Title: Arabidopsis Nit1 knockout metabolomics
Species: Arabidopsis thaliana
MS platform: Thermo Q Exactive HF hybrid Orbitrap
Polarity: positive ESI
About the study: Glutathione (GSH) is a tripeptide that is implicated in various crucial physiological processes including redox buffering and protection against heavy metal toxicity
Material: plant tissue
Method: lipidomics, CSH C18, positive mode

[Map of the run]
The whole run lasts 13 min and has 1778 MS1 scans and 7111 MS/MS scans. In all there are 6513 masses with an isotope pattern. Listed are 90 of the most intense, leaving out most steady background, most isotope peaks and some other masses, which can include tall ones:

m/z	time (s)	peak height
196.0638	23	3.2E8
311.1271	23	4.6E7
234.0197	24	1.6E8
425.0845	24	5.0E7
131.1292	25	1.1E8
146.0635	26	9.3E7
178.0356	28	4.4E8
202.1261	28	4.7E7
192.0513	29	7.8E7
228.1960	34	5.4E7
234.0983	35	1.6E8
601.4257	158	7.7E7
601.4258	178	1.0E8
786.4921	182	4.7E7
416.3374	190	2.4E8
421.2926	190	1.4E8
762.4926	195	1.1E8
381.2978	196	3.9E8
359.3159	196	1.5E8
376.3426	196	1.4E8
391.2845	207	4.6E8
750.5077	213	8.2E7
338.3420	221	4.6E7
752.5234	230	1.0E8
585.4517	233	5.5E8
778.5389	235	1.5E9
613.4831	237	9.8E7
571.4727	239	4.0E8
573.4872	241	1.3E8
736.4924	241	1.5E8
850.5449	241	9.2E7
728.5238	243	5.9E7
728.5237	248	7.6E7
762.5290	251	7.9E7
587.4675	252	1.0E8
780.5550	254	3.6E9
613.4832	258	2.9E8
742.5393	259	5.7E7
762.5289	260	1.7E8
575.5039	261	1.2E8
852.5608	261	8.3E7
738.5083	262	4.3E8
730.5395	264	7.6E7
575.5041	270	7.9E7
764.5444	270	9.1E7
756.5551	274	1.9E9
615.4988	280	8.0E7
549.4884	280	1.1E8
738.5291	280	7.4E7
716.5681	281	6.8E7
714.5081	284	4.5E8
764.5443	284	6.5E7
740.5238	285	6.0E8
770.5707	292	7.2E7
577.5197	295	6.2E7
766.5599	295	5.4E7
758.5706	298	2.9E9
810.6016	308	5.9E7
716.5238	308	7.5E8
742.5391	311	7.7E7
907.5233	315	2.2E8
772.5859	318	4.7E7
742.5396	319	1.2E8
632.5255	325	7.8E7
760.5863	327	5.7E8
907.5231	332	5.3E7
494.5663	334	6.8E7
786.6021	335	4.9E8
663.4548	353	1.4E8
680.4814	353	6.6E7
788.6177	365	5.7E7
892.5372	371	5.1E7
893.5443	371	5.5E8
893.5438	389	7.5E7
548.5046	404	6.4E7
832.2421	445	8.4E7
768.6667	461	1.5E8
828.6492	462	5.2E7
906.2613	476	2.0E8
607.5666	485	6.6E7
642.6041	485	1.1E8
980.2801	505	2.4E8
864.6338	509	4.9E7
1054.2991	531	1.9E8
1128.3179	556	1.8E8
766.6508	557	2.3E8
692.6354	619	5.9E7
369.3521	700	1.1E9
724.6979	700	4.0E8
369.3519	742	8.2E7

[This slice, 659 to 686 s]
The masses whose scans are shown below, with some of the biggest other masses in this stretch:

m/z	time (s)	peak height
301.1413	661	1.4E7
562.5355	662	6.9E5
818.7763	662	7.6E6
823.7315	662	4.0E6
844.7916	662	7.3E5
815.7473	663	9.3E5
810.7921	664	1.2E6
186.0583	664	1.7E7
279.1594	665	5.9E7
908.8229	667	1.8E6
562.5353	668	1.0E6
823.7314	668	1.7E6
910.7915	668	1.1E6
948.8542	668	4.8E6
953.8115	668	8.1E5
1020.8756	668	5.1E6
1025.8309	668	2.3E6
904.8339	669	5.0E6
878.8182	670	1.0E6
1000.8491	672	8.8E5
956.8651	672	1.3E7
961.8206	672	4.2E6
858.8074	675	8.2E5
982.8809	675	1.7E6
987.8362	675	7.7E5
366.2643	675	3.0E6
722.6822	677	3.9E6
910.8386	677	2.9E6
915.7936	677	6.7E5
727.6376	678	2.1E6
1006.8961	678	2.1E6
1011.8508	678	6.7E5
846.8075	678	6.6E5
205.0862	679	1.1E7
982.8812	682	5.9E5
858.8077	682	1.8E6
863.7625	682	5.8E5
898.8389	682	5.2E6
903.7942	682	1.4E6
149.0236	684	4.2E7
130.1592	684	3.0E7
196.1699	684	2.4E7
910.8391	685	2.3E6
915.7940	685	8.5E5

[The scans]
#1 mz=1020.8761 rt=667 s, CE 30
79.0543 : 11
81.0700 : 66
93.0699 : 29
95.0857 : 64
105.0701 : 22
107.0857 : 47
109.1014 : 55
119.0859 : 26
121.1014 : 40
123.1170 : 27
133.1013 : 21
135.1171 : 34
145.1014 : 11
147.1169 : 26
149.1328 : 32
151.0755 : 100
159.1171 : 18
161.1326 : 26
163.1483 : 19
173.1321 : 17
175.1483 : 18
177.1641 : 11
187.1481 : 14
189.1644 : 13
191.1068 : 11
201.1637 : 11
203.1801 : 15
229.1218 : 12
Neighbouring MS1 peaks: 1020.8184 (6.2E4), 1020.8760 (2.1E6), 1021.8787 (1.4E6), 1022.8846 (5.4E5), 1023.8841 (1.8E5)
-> By mass alone: 163.1483 C12H19+, 161.1326 C12H17+, 159.1171 C12H15+, 151.0755 C9H11O2+, 149.1328 C11H17+, 147.1169 C11H15+, 145.1014 C11H13+, 135.1171 C10H15+, 133.1013 C10H13+, 123.1170 C9H15+, 121.1014 C9H13+, 119.0859 C9H11+, 109.1014 C8H13+, 107.0857 C8H11+, 105.0701 C8H9+, 95.0857 C7H11+, 93.0699 C7H9+, 81.0700 C6H9+, 79.0543 C6H7+. Formula: undetermined. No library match.

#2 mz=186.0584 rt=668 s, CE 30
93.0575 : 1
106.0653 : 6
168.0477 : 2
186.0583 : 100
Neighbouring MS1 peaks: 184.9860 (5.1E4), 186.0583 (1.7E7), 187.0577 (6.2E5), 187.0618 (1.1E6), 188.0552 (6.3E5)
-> Ion formula probably C8H12NO2S+. The call may need more than this one scan. Confidence 0.82.
Peak formulas, by exact mass:
m/z 93.0575 C6H7N+•
m/z 106.0653 C7H8N+ (loss of CH4O2S)
m/z 168.0477 C8H10NOS+ (loss of H2O)
m/z 186.0583 C8H12NO2S+ precursor

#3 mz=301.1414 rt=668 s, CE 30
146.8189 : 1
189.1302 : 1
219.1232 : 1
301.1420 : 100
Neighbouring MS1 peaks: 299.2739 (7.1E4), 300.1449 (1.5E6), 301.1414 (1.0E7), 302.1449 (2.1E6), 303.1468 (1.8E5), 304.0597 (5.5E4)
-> Ion formula probably C16H22NaO4+. This scan alone may not settle the call.

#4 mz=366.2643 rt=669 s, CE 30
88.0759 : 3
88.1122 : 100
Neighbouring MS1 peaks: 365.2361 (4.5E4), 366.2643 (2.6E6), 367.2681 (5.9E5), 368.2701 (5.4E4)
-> Ion formula probably C21H36NO4+. Confidence 0.90.
Peak formulas, by exact mass:
m/z 88.1122 C5H14N+

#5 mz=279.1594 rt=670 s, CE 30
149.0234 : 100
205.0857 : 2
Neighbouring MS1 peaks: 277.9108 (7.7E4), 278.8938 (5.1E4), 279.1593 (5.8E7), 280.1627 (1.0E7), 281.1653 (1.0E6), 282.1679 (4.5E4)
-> Tentatively Dibutyl phthalate, CCCCOC(=O)c1ccccc1C(=O)OCCCC or a related isomer (C16H22O4, [M+H]+). Confidence 0.57. Class: Benzene and substituted derivatives.
Peak formulas, by exact mass:
m/z 149.0234 C8H5O3+ (loss of C8H18O)
Ranked candidates for C16H22O4 [M+H]+:
Dibutyl phthalate, CCCCOC(=O)c1ccccc1C(=O)OCCCC, p=0.44
Diisobutyl phthalate, CC(C)COC(=O)c1ccccc1C(=O)OCC(C)C, p=0.05
Octyl hydrogen phthalate, CCCCCCCCOC(=O)c1ccccc1C(=O)O, p=0.04
something else, p=0.47

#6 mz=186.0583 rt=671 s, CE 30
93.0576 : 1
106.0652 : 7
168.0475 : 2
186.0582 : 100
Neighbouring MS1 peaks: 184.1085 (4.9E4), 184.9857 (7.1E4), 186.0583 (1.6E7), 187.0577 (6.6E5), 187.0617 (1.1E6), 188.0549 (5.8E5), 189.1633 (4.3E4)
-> Ion formula probably C8H12NO2S+. The call may need more than this one scan. Confidence 0.67.
Peak formulas, by exact mass:
m/z 93.0576 C6H7N+•
m/z 106.0652 C7H8N+ (loss of CH4O2S)
m/z 168.0475 C8H10NOS+ (loss of H2O)
m/z 186.0582 C8H12NO2S+ precursor

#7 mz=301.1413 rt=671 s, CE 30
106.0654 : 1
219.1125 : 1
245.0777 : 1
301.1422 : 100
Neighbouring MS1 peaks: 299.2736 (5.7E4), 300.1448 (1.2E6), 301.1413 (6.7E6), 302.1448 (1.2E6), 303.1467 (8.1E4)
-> Ion formula probably C16H22NaO4+. This scan alone may not settle the call.

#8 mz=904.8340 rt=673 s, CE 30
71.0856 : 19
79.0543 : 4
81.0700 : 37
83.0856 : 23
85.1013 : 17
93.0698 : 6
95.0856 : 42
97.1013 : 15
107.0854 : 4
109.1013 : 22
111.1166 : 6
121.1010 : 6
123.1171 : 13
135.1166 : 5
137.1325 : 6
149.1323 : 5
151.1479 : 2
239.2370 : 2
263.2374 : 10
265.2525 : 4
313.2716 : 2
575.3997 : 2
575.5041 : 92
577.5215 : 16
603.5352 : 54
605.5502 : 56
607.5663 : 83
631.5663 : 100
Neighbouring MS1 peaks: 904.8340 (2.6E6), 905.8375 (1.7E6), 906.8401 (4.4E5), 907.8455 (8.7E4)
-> Lipid: TG 54:2 (C57H106O6, [M+NH4]+).
Peak formulas, by exact mass:
m/z 71.0856 C5H11+
m/z 79.0543 C6H7+
m/z 81.0700 C6H9+
m/z 83.0856 C6H11+
m/z 85.1013 C6H13+
m/z 93.0698 C7H9+
m/z 95.0856 C7H11+
m/z 97.1013 C7H13+
m/z 107.0854 C8H11+
m/z 109.1013 C8H13+
m/z 111.1166 C8H15+
m/z 121.1010 C9H13+
m/z 123.1171 C9H15+
m/z 135.1166 C10H15+
m/z 137.1325 C10H17+
m/z 149.1323 C11H17+
m/z 263.2374 C18H31O+
m/z 575.5041 C37H67O4+
m/z 603.5352 C39H71O4+
m/z 605.5502 C39H73O4+
m/z 607.5663 C39H75O4+
m/z 631.5663 C41H75O4+

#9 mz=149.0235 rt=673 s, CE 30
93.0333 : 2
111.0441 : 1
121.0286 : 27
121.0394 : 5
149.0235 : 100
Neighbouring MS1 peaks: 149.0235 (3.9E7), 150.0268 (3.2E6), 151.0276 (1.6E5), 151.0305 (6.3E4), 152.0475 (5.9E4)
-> The ion is C8H5O3+. Confidence 1.00.
Peak formulas, by exact mass:
m/z 93.0333 C6H5O+ (loss of C2O2)
m/z 121.0286 C7H5O2+ (loss of CO)
m/z 149.0235 C8H5O3+ precursor

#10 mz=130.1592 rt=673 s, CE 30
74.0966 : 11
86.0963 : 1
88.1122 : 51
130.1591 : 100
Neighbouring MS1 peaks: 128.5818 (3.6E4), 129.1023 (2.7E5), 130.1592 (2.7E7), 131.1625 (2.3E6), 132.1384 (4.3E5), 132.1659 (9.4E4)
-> The ion is C8H20N+. Confidence 1.00. Class: Organonitrogen compounds.
Peak formulas, by exact mass:
m/z 74.0966 C4H12N+ (loss of C4H8)
m/z 88.1122 C5H14N+ (loss of C3H6)
m/z 130.1591 C8H20N+ precursor

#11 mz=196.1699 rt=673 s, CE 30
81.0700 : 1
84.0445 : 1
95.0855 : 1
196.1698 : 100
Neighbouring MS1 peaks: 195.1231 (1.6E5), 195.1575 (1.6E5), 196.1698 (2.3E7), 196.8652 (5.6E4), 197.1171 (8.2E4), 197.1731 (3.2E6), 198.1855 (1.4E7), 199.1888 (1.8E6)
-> The ion is C12H22NO+. Confidence 1.00.
Peak formulas, by exact mass:
m/z 81.0700 C6H9+ (loss of C6H13NO)
m/z 84.0445 C4H6NO+ (loss of C8H16)
m/z 95.0855 C7H11+ (loss of C5H11NO)
m/z 196.1698 C12H22NO+ precursor

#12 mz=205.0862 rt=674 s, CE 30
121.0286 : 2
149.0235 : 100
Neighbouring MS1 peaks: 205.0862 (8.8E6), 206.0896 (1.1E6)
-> The ion is C12H13O3+. Confidence 0.97.
Peak formulas, by exact mass:
m/z 149.0235 C8H5O3+ (loss of C4H8)

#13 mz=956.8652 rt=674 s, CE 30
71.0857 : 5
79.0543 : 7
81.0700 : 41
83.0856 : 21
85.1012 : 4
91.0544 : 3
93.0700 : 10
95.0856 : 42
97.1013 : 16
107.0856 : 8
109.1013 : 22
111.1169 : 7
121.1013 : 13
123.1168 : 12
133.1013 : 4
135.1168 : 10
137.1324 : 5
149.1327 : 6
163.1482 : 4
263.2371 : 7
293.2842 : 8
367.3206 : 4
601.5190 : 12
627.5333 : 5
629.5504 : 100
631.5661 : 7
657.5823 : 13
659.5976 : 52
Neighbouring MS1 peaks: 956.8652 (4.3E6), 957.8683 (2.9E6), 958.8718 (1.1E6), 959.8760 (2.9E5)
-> [M+NH4]+ of TG 58:4, C61H110O6 (rule-based lipid annotation).
Peak formulas, by exact mass:
m/z 71.0857 C5H11+
m/z 79.0543 C6H7+
m/z 81.0700 C6H9+
m/z 83.0856 C6H11+
m/z 93.0700 C7H9+
m/z 95.0856 C7H11+
m/z 97.1013 C7H13+
m/z 107.0856 C8H11+
m/z 109.1013 C8H13+
m/z 111.1169 C8H15+
m/z 121.1013 C9H13+
m/z 123.1168 C9H15+
m/z 135.1168 C10H15+
m/z 137.1324 C10H17+
m/z 149.1327 C11H17+
m/z 263.2371 C18H31O+
m/z 293.2842 C20H37O+
m/z 367.3206 C23H43O3+
m/z 601.5190 C39H69O4+
m/z 629.5504 C41H73O4+
m/z 631.5661 C41H75O4+
m/z 657.5823 C43H77O4+
m/z 659.5976 C43H79O4+

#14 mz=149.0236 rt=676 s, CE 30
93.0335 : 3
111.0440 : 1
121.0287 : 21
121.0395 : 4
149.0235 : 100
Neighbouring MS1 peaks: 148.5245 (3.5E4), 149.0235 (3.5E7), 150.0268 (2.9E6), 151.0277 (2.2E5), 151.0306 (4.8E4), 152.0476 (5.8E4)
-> The ion is C8H5O3+. Confidence 1.00.
Peak formulas, by exact mass:
m/z 93.0335 C6H5O+ (loss of C2O2)
m/z 121.0287 C7H5O2+ (loss of CO)
m/z 149.0235 C8H5O3+ precursor

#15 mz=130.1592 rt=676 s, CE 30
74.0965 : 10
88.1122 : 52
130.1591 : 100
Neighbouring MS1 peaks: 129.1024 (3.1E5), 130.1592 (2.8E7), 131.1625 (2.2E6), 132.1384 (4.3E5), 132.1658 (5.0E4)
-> The ion is C8H20N+. Confidence 1.00. Class: Organonitrogen compounds.
Peak formulas, by exact mass:
m/z 74.0965 C4H12N+ (loss of C4H8)
m/z 88.1122 C5H14N+ (loss of C3H6)
m/z 130.1591 C8H20N+ precursor

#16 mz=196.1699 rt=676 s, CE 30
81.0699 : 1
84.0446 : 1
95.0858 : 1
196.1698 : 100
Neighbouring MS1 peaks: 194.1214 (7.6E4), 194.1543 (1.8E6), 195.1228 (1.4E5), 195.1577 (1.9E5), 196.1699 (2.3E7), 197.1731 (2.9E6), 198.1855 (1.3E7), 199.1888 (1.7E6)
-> The ion is C12H22NO+. Confidence 1.00.
Peak formulas, by exact mass:
m/z 81.0699 C6H9+ (loss of C6H13NO)
m/z 84.0446 C4H6NO+ (loss of C8H16)
m/z 95.0858 C7H11+ (loss of C5H11NO)
m/z 196.1698 C12H22NO+ precursor

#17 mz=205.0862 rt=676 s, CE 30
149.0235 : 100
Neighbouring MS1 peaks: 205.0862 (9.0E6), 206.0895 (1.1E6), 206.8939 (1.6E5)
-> The ion is C12H13O3+. Confidence 0.97.
Peak formulas, by exact mass:
m/z 149.0235 C8H5O3+ (loss of C4H8)

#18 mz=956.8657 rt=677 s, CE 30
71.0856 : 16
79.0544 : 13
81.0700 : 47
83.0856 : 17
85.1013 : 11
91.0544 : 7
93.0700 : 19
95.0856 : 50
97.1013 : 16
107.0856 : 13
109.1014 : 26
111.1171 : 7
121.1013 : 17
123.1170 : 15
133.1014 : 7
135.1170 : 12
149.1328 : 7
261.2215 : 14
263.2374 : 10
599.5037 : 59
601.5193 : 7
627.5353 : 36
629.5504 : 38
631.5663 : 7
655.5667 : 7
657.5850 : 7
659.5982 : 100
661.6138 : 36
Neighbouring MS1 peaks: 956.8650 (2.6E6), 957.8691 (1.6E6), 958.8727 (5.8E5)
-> [M+NH4]+ of TG 58:4, C61H110O6 (rule-based lipid annotation).
Peak formulas, by exact mass:
m/z 71.0856 C5H11+
m/z 79.0544 C6H7+
m/z 81.0700 C6H9+
m/z 83.0856 C6H11+
m/z 85.1013 C6H13+
m/z 91.0544 C7H7+
m/z 93.0700 C7H9+
m/z 95.0856 C7H11+
m/z 97.1013 C7H13+
m/z 107.0856 C8H11+
m/z 109.1014 C8H13+
m/z 111.1171 C8H15+
m/z 121.1013 C9H13+
m/z 123.1170 C9H15+
m/z 133.1014 C10H13+
m/z 135.1170 C10H15+
m/z 149.1328 C11H17+
m/z 261.2215 C18H29O+
m/z 263.2374 C18H31O+
m/z 599.5037 C39H67O4+
m/z 601.5193 C39H69O4+
m/z 627.5353 C41H71O4+
m/z 629.5504 C41H73O4+
m/z 631.5663 C41H75O4+
m/z 655.5667 C43H75O4+
m/z 659.5982 C43H79O4+
m/z 661.6138 C43H81O4+

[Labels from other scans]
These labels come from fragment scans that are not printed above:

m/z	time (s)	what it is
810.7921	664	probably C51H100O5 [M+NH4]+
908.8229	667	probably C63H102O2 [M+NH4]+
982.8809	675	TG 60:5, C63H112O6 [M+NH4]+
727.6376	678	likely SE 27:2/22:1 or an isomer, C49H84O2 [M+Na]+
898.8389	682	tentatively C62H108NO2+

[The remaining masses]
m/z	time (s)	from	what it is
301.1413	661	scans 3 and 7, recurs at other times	tentatively C16H22NaO4+ (perhaps background, or a peak's tail)
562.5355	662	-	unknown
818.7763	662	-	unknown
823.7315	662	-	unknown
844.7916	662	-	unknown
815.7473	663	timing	probably [M+Na]+ of the molecule that gives 810.7921 (C51H100O5)
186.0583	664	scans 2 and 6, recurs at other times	tentatively C8H12NO2S+ (perhaps background, or a peak's tail)
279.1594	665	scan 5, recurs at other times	tentatively Dibutyl phthalate or an isomer, C16H22O4 [M+H]+, usually a lab contaminant (perhaps background, or a peak's tail)
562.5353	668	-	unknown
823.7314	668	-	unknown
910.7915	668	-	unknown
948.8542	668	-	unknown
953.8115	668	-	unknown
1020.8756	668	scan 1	unknown
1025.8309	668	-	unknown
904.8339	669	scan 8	TG 54:2, C57H106O6 [M+NH4]+
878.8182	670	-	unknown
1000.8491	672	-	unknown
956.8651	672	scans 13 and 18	TG 58:4, C61H110O6 [M+NH4]+
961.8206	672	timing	probably [M+Na]+ of the molecule that gives 956.8651 (TG 58:4)
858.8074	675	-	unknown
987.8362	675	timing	probably [M+Na]+ of the molecule that gives 982.8809 (TG 60:5)
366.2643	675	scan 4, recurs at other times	tentatively C21H36NO4+ (perhaps background, or a peak's tail)
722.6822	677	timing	probably [M+NH4]+ of the molecule that gives 727.6376 (likely SE 27:2/22:1 or an isomer)
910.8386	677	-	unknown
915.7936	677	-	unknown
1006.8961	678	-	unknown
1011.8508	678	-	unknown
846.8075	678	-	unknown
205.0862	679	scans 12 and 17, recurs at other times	C12H13O3+ (perhaps background, or a peak's tail)
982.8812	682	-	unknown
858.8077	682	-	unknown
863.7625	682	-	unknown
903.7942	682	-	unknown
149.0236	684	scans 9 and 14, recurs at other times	C8H5O3+ (perhaps background, or a peak's tail)
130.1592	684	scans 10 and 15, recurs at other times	C8H20N+ (perhaps background, or a peak's tail)
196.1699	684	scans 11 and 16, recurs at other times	C12H22NO+ (perhaps background, or a peak's tail)
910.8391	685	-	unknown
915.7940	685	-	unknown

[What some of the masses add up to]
- At 664 s, 2 masses probably come from one molecule, C51H100O5: 810.7921 [M+NH4]+ and 815.7473 [M+Na]+.
- At 672 s, 2 masses probably come from one molecule, TG 58:4 (C61H110O6): 956.8651 [M+NH4]+ and 961.8206 [M+Na]+.
- At 675 s, 2 masses probably come from one molecule, TG 60:5 (C63H112O6): 982.8809 [M+NH4]+ and 987.8362 [M+Na]+.
- At 678 s, 2 masses probably come from one molecule, likely SE 27:2/22:1 or an isomer (C49H84O2): 727.6376 [M+Na]+ and 722.6822 [M+NH4]+.